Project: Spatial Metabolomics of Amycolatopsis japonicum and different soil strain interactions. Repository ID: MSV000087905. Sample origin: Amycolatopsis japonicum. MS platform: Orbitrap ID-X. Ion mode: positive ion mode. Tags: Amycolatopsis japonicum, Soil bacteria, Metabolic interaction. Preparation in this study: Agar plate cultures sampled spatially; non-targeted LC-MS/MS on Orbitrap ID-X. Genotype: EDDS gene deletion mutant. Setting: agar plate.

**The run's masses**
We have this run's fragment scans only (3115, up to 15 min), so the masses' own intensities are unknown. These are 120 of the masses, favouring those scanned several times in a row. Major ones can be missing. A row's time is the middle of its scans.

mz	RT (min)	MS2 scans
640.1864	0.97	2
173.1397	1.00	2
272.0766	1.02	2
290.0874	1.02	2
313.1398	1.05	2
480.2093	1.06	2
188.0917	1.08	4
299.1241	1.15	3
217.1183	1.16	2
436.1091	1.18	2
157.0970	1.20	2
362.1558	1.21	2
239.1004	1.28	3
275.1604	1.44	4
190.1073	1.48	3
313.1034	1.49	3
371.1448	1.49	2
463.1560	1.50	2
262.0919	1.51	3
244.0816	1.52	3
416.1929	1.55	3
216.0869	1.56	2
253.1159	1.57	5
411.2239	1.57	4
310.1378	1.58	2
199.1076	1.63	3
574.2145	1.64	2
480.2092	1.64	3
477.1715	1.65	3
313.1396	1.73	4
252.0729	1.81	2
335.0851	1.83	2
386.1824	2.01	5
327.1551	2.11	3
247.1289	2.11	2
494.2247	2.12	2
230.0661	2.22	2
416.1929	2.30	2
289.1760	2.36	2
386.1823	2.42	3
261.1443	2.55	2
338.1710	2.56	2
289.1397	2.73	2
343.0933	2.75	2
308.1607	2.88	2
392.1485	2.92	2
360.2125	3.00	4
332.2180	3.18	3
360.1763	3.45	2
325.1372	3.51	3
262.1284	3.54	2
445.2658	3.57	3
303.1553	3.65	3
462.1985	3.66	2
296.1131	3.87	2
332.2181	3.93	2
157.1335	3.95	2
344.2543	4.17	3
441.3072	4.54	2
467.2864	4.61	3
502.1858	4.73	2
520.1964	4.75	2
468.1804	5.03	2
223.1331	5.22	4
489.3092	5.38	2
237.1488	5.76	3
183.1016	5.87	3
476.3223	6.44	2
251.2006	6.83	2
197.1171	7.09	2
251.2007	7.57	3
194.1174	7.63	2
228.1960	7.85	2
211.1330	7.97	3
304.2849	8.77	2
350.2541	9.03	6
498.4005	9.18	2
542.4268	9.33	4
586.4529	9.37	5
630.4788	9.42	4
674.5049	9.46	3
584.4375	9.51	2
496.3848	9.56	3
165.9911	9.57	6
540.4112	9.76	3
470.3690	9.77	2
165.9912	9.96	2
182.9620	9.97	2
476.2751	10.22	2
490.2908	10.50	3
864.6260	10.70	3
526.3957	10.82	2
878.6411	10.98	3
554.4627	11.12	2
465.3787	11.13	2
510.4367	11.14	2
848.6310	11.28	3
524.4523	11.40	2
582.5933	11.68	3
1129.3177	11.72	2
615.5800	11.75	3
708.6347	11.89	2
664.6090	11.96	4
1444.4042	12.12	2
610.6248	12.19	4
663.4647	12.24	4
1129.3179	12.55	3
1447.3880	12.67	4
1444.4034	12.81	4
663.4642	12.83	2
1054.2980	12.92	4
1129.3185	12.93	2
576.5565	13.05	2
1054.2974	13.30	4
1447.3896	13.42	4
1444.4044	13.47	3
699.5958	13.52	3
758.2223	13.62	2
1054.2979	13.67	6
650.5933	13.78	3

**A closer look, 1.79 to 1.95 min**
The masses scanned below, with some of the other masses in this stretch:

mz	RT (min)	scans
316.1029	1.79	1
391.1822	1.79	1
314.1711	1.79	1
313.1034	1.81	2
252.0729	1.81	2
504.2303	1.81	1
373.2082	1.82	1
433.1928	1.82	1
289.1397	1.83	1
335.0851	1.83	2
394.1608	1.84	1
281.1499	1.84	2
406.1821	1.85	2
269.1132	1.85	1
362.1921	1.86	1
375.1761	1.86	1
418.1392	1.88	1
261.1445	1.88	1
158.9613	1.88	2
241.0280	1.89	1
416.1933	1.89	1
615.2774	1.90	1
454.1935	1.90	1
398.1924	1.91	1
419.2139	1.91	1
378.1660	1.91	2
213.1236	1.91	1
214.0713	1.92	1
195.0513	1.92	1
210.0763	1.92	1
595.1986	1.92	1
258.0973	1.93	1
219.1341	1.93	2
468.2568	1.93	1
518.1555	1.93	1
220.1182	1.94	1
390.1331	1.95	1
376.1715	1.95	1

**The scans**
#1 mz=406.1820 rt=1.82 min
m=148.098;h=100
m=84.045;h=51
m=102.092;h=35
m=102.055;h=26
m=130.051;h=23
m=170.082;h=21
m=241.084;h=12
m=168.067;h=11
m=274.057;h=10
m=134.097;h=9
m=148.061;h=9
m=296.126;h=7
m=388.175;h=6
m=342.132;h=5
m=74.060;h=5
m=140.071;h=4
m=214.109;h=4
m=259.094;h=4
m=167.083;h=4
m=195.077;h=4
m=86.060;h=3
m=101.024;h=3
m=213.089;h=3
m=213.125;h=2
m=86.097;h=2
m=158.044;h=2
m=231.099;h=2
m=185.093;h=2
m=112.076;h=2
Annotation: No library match. No formula scored well. Small ions: 148.061 C6H6N5+, 102.092 C5H12NO+, 84.045 C4H6NO+. Often a marker: 84.045 (glutamate or glutamine fragment); isomers are possible.

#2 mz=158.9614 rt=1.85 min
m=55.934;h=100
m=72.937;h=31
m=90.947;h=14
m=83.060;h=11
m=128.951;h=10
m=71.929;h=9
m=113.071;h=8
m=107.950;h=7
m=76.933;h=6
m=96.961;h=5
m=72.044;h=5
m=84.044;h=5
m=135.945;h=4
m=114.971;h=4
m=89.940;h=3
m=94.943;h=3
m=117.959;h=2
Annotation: Likely salt cluster ion.

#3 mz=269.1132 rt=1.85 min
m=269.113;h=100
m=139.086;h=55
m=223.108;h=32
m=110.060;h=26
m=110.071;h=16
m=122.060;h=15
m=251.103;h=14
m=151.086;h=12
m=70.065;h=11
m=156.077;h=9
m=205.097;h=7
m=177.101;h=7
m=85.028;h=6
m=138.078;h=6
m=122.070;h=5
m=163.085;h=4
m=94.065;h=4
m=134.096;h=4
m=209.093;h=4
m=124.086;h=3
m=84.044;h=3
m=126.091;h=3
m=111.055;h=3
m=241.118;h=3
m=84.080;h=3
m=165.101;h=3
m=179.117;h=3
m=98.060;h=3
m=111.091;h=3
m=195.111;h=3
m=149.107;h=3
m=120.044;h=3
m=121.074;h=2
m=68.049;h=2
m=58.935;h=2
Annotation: C12H17N2O5+; most likely C12H16N2O5 as [M+H]+. No structure assigned.
Peaks: 68.049 C4H6N+; 70.065 C4H8N+; 84.044 C4H6NO+; 84.080 C5H10N+; 85.028 C4H5O2+; 94.065 C6H8N+; 98.060 C5H8NO+; 110.060 C6H8NO+; 111.055 C5H7N2O+; 111.091 C6H11N2+; 120.044 C7H6NO+; 122.060 C7H8NO+; 126.091 C7H12NO+; 134.096 C9H12N+; 138.078 C7H10N2O+•; 139.086 C7H11N2O+; 149.107 C9H13N2+; 151.086 C8H11N2O+; 163.085 C9H11N2O+; 165.101 C9H13N2O+; 177.101 C10H13N2O+; 179.117 C10H15N2O+; 205.097 C11H13N2O2+; 209.093 C10H13N2O3+; 223.108 C11H15N2O3+; 241.118 C11H17N2O4+; 251.103 C12H15N2O4+; 269.113 precursor

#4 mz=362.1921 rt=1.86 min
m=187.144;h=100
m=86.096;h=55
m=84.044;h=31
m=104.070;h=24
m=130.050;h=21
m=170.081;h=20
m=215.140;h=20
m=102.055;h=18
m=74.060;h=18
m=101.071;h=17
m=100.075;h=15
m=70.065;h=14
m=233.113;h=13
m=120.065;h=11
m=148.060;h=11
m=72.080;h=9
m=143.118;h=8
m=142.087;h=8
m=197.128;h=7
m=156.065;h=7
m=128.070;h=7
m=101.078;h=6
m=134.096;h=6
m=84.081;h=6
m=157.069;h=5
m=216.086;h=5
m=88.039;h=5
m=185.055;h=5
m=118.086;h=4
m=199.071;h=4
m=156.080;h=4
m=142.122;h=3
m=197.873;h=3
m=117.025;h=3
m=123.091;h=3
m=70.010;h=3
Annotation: Tentatively Thr-Ile-Glu, CCC(C)C(NC(=O)C(N)C(C)O)C(=O)NC(CCC(=O)O)C(=O)O or a related isomer (C15H27N3O7, [M+H]+).
Candidates for C15H27N3O7 [M+H]+, with the chance of each: Thr-Ile-Glu, CCC(C)C(NC(=O)C(N)C(C)O)C(=O)NC(CCC(=O)O)C(=O)O: 41%; none of these: 59%
Peaks: 70.065 C4H8N+; 72.080 C4H10N+; 74.060 C3H8NO+; 84.044 C4H6NO+; 84.081 C5H10N+; 86.096 C5H12N+; 88.039 C3H6NO2+; 100.075 C5H10NO+; 101.071 C4H9N2O+; 102.055 C4H8NO2+; 104.070 C4H10NO2+; 118.086 C5H12NO2+; 120.065 C4H10NO3+; 128.070 C6H10NO2+; 130.050 C5H8NO3+; 134.096 C9H12N+; 142.087 C7H12NO2+; 143.118 C7H15N2O+; 148.060 C5H10NO4+; 156.065 C7H10NO3+; 170.081 C8H12NO3+; 185.055 C7H9N2O4+; 187.144 C9H19N2O2+; 197.128 C10H17N2O2+; 215.140 C10H19N2O3+; 216.086 C9H14NO5+; 233.113 C9H17N2O5+

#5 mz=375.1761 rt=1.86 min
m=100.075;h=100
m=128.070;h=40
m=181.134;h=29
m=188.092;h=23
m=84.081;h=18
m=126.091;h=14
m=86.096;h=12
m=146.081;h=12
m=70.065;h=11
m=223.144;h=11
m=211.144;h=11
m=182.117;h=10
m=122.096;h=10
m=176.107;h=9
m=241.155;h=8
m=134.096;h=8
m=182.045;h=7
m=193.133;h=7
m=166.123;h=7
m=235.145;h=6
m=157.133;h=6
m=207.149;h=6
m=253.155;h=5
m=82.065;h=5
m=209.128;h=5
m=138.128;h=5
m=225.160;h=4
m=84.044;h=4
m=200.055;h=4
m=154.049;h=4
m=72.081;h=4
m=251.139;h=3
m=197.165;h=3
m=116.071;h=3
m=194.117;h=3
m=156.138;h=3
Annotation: Ion formula probably C16H27N2O8+.
Peaks: 70.065 C4H8N+; 82.065 C5H8N+; 84.044 C4H6NO+; 84.081 C5H10N+; 86.096 C5H12N+; 100.075 C5H10NO+; 122.096 C8H12N+; 126.091 C7H12NO+; 128.070 C6H10NO2+; 134.096 C9H12N+; 138.128 C9H16N+; 146.081 C6H12NO3+; 157.133 C8H17N2O+; 166.123 C10H16NO+; 176.107 C11H14NO+; 181.134 C10H17N2O+; 182.045 C8H8NO4+; 182.117 C10H16NO2+; 188.092 C8H14NO4+; 193.133 C11H17N2O+; 207.149 C12H19N2O+; 209.128 C11H17N2O2+; 211.144 C11H19N2O2+; 223.144 C12H19N2O2+; 225.160 C12H21N2O2+; 235.145 C13H19N2O2+; 253.155 C13H21N2O3+

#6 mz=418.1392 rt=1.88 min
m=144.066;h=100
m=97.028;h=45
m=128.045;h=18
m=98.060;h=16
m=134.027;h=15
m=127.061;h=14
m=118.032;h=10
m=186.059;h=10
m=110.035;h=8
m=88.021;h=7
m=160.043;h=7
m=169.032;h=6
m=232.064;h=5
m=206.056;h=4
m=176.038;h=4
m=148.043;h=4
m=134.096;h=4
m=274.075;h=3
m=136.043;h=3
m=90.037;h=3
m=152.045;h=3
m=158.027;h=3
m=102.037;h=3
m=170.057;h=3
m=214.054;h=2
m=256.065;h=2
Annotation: C15H24N5O7S+; most likely C15H23N5O7S as [M+H]+. No structure assigned.
Candidates for C15H23N5O7S [M+H]+, with the chance of each: CC(=O)NC(CCSCC1OC(n2cnc(C(N)=O)c2N)C(O)C1O)C(=O)O (in silico): 19%; none of these: 81%
Peaks: 88.021 C3H6NS+; 97.028 C5H5O2+; 98.060 C5H8NO+; 110.035 C4H4N3O+; 118.032 C4H8NOS+; 127.061 C4H7N4O+; 128.045 C4H6N3O2+; 134.027 C4H8NO2S+; 144.066 C6H10NO3+; 160.043 C6H10NO2S+; 169.032 C8H9O2S+; 186.059 C8H12NO2S+; 206.056 C9H8N3O3+; 232.064 C9H14NO4S+

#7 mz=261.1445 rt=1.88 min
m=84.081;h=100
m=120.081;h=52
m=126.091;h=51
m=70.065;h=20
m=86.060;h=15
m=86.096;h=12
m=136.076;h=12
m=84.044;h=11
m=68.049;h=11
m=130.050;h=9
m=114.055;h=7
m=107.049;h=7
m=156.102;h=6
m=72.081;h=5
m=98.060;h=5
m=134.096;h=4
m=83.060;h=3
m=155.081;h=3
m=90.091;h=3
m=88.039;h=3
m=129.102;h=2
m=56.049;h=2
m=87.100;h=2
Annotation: C11H21N2O5+; most likely C11H20N2O5 as [M+H]+. No structure assigned. Likely class: Carboxylic acids and derivatives.
Peaks: 68.049 C4H6N+; 70.065 C4H8N+; 72.081 C4H10N+; 84.044 C4H6NO+; 84.081 C5H10N+; 86.060 C4H8NO+; 86.096 C5H12N+; 98.060 C5H8NO+; 107.049 C7H7O+; 114.055 C5H8NO2+; 120.081 C8H10N+; 126.091 C7H12NO+; 130.050 C5H8NO3+; 136.076 C8H10NO+; 156.102 C8H14NO2+

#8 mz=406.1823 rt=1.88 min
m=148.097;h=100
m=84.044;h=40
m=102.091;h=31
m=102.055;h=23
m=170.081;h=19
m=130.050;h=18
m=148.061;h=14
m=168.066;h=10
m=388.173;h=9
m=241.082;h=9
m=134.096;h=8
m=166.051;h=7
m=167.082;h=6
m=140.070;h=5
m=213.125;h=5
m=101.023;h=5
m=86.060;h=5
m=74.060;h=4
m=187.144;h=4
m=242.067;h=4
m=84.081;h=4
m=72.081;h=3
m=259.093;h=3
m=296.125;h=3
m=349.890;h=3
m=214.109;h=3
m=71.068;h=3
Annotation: C16H28N3O9+; most likely C16H27N3O9 as [M+H]+. No structure assigned.
Peaks: 74.060 C3H8NO+; 84.044 C4H6NO+; 86.060 C4H8NO+; 101.023 C4H5O3+; 102.055 C4H8NO2+; 102.091 C5H12NO+; 130.050 C5H8NO3+; 134.096 C9H12N+; 140.070 C7H10NO2+; 148.061 C5H10NO4+; 148.097 C6H14NO3+; 167.082 C8H11N2O2+; 168.066 C8H10NO3+; 170.081 C8H12NO3+; 187.144 C9H19N2O2+; 241.082 C10H13N2O5+

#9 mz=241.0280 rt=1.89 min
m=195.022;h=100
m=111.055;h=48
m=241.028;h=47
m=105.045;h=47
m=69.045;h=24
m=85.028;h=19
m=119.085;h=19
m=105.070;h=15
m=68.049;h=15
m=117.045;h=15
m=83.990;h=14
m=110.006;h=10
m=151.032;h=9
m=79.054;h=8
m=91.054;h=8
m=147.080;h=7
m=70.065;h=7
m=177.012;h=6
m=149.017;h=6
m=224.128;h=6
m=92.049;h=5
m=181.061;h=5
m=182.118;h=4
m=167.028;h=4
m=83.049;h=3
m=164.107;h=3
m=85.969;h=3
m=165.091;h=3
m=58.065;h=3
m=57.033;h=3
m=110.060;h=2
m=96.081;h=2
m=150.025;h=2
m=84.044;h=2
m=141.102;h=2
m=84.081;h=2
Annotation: C9H9N2O4S+; most likely C9H8N2O4S as [M+H]+. No structure assigned.
Peaks: 68.049 C4H6N+; 69.045 C3H5N2+; 79.054 C6H7+; 83.990 C3H2NS+; 85.028 C4H5O2+; 91.054 C7H7+; 92.049 C6H6N+; 105.045 C6H5N2+; 105.070 C8H9+; 110.006 C5H4NS+; 111.055 C5H7N2O+; 117.045 C7H5N2+; 149.017 C7H5N2S+; 151.032 C7H7N2S+; 177.012 C8H5N2OS+; 181.061 C8H9N2O3+; 195.022 C8H7N2O2S+; 241.028 precursor

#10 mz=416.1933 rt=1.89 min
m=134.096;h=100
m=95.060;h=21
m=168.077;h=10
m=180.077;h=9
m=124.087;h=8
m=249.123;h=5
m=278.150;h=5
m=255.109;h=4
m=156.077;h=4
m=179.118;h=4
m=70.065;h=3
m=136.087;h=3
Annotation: C20H26N5O5+; most likely C20H25N5O5 as [M+H]+. No structure assigned. Likely class: Carboxylic acids and derivatives.
Peaks: 95.060 C5H7N2+; 124.087 C6H10N3+; 134.096 C9H12N+; 168.077 C7H10N3O2+; 180.077 C8H10N3O2+; 249.123 C13H17N2O3+; 255.109 C10H15N4O4+; 278.150 C14H20N3O3+

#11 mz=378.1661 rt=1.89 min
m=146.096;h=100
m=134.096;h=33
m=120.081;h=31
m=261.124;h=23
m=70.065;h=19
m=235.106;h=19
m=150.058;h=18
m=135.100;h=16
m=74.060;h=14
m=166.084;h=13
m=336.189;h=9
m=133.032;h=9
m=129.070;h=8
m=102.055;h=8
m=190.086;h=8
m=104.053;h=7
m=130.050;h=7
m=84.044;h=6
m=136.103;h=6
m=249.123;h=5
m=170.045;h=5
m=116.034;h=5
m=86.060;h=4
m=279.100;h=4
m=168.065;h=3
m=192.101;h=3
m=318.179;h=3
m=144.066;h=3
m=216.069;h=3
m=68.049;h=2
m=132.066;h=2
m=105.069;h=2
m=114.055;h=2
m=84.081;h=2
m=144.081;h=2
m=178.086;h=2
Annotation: Tentatively imidaprilat, CC(NC(CCc1ccccc1)C(=O)O)C(=O)N1C(=O)N(C)CC1C(=O)O or a related isomer (C18H23N3O6, [M+H]+). Likely class: Carboxylic acids and derivatives. This scan alone may not settle the call.
Peaks: 70.065 C4H8N+; 74.060 C3H8NO+; 84.044 C4H6NO+; 86.060 C4H8NO+; 102.055 C4H8NO2+; 116.034 C4H6NO3+; 120.081 C8H10N+; 129.070 C10H9+; 130.050 C5H8NO3+; 134.096 C9H12N+; 146.096 C10H12N+; 170.045 C7H8NO4+; 190.086 C11H12NO2+; 249.123 C13H17N2O3+; 261.124 C14H17N2O3+

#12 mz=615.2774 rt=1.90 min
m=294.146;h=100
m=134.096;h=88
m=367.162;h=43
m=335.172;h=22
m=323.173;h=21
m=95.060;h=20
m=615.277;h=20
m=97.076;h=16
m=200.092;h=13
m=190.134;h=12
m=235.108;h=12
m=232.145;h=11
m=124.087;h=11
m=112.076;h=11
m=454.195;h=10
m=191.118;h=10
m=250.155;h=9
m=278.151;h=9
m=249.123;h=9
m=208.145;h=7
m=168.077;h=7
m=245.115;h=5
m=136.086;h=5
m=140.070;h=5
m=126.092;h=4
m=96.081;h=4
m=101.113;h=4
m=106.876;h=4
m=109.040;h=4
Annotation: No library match. No formula scored well. Small ions: 136.086 C7H10N3+, 134.096 C9H12N+, 124.087 C6H10N3+, 112.076 C6H10NO+, 97.076 C5H9N2+, 95.060 C5H7N2+.

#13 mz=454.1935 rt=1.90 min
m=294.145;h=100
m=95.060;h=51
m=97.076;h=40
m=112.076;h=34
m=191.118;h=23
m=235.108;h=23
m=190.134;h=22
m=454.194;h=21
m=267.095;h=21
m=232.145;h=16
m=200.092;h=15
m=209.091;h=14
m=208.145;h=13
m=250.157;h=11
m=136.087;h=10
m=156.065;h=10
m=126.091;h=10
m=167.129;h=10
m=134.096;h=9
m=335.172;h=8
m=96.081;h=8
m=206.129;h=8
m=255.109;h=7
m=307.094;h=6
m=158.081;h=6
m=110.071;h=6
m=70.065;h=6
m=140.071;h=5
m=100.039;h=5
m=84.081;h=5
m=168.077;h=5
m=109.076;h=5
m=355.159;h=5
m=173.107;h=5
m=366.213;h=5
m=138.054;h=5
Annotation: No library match. Candidate ion formulas, none certain: C19H28N5O8+ 0.11. Small ions: 173.107 C11H13N2+, 168.077 C7H10N3O2+, 158.081 C7H12NO3+, 156.065 C7H10NO3+, 140.071 C7H10NO2+, 138.054 C7H8NO2+, 136.087 C7H10N3+, 134.096 C9H12N+, 126.091 C7H12NO+, 112.076 C6H10NO+, 110.071 C5H8N3+, 109.076 C6H9N2+, 100.039 C4H6NO2+, 97.076 C5H9N2+, 95.060 C5H7N2+, 84.081 C5H10N+, 70.065 C4H8N+.

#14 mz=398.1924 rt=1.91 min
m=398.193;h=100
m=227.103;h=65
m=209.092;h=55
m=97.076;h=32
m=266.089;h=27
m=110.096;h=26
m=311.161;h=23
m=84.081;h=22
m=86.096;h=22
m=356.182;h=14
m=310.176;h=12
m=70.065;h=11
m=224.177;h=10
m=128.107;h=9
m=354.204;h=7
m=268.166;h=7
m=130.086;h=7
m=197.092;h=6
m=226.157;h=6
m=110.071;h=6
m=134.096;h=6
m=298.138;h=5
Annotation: C18H28N3O7+; most likely C18H27N3O7 as [M+H]+. No structure assigned.
Peaks: 70.065 C4H8N+; 84.081 C5H10N+; 86.096 C5H12N+; 97.076 C5H9N2+; 110.071 C5H8N3+; 110.096 C7H12N+; 128.107 C7H14NO+; 130.086 C6H12NO2+; 134.096 C9H12N+; 197.092 C9H13N2O3+; 209.092 C10H13N2O3+; 227.103 C10H15N2O4+; 266.089 C12H14N2O5+•; 268.166 C15H24O4+•; 310.176 C15H24N3O4+; 356.182 C16H26N3O6+; 398.193 precursor

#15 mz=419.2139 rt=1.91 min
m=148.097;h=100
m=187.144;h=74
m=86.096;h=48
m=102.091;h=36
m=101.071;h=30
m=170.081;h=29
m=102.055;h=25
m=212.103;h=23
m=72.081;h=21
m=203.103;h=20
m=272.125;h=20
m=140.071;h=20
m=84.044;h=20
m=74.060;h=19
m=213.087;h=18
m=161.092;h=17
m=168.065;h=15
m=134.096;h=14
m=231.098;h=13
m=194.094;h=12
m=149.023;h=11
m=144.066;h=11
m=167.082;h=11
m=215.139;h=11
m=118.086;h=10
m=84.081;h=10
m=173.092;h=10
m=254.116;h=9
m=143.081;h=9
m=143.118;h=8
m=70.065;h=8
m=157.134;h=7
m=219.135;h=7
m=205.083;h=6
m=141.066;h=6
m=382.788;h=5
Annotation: Ion formula probably C17H31N4O8+. Another ion of the same compound would help confirm this.
Peaks: 70.065 C4H8N+; 72.081 C4H10N+; 74.060 C3H8NO+; 84.044 C4H6NO+; 84.081 C5H10N+; 86.096 C5H12N+; 101.071 C4H9N2O+; 102.055 C4H8NO2+; 102.091 C5H12NO+; 118.086 C5H12NO2+; 134.096 C9H12N+; 140.071 C7H10NO2+; 141.066 C6H9N2O2+; 143.081 C6H11N2O2+; 143.118 C7H15N2O+; 144.066 C6H10NO3+; 148.097 C6H14NO3+; 149.023 C8H5O3+; 157.134 C8H17N2O+; 161.092 C6H13N2O3+; 168.065 C8H10NO3+; 170.081 C8H12NO3+; 173.092 C7H13N2O3+; 187.144 C9H19N2O2+; 194.094 C11H14O3+•; 203.103 C8H15N2O4+; 212.103 C9H14N3O3+; 213.087 C9H13N2O4+; 215.139 C10H19N2O3+; 231.098 C9H15N2O5+; 272.125 C13H20O6+•

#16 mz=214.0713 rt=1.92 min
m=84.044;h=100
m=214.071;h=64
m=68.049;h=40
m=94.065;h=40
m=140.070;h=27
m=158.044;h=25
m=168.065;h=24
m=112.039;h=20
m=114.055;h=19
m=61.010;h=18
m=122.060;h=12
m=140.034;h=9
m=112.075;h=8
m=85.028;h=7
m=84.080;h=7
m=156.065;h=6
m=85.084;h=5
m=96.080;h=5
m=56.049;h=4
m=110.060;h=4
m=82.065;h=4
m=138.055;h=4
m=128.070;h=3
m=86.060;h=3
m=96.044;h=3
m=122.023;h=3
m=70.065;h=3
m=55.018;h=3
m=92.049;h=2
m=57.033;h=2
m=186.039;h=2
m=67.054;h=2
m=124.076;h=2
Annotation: The ion is C9H12NO5+.
Peaks: 56.049 C3H6N+; 68.049 C4H6N+; 84.044 C4H6NO+; 84.080 C5H10N+; 85.028 C4H5O2+; 94.065 C6H8N+; 96.080 C6H10N+; 112.039 C5H6NO2+; 112.075 C6H10NO+; 114.055 C5H8NO2+; 122.060 C7H8NO+; 140.034 C6H6NO3+; 140.070 C7H10NO2+; 156.065 C7H10NO3+; 158.044 C6H8NO4+; 168.065 C8H10NO3+; 214.071 precursor

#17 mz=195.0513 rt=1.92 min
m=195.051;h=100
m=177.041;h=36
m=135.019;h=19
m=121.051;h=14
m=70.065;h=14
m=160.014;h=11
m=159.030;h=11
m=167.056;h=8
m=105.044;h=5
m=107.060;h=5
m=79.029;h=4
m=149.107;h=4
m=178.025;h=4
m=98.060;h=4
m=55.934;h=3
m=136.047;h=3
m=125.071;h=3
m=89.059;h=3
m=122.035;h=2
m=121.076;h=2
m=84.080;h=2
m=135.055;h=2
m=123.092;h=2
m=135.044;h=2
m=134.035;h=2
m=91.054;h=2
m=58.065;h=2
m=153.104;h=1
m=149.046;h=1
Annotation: [M+H]+ of C7H6N4O3; best candidate, uncertain: Nc1nc2[nH]cc(C(=O)O)c2c(=O)[nH]1.
Candidates for C7H6N4O3 [M+H]+, with the chance of each: Nc1nc2[nH]cc(C(=O)O)c2c(=O)[nH]1: 60%; Nc1nc2c(C(=O)O)c[nH]c2c(=O)[nH]1: 5%; none of these: 35%
Peaks: 79.029 C4H3N2+; 105.044 C6H5N2+; 107.060 C6H7N2+; 121.051 C5H5N4+; 122.035 C5H4N3O+; 134.035 C6H4N3O+; 167.056 C6H7N4O2+; 177.041 C7H5N4O2+; 178.025 C7H4N3O3+; 195.051 precursor

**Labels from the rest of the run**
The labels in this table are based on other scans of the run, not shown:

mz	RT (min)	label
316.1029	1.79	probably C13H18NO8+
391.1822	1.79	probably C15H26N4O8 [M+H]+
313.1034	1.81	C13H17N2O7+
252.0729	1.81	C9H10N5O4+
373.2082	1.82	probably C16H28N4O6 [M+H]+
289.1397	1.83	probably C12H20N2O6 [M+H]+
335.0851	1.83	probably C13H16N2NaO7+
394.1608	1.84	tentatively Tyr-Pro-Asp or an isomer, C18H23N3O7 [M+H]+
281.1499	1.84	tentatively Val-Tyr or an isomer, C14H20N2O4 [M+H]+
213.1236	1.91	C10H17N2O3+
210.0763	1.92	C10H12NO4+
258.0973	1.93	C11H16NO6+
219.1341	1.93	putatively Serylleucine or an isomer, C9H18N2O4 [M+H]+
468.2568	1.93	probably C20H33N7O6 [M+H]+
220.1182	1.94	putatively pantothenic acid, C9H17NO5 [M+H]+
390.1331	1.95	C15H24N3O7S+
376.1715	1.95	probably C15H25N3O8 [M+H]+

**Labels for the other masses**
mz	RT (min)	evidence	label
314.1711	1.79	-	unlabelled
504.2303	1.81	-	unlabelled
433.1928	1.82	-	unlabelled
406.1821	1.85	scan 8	probably C16H27N3O9 [M+H]+
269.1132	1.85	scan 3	probably C12H16N2O5 [M+H]+
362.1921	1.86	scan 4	tentatively Thr-Ile-Glu or an isomer, C15H27N3O7 [M+H]+
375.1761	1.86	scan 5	tentatively C16H27N2O8+
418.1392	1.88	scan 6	probably C15H23N5O7S [M+H]+
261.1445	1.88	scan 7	probably C11H20N2O5 [M+H]+
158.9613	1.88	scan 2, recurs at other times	probably a salt cluster ion (perhaps background, or a peak's tail)
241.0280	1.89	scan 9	probably C9H8N2O4S [M+H]+
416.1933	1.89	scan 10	probably C20H25N5O5 [M+H]+
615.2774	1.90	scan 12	unlabelled
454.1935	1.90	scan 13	unlabelled
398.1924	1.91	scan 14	probably C18H27N3O7 [M+H]+
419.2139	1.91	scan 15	tentatively C17H31N4O8+
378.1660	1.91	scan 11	tentatively imidaprilat or an isomer, C18H23N3O6 [M+H]+
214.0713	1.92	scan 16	C9H12NO5+
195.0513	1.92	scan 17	tentatively Nc1nc2[nH]cc(C(=O)O)c2c(=O)[nH]1, C7H6N4O3 [M+H]+
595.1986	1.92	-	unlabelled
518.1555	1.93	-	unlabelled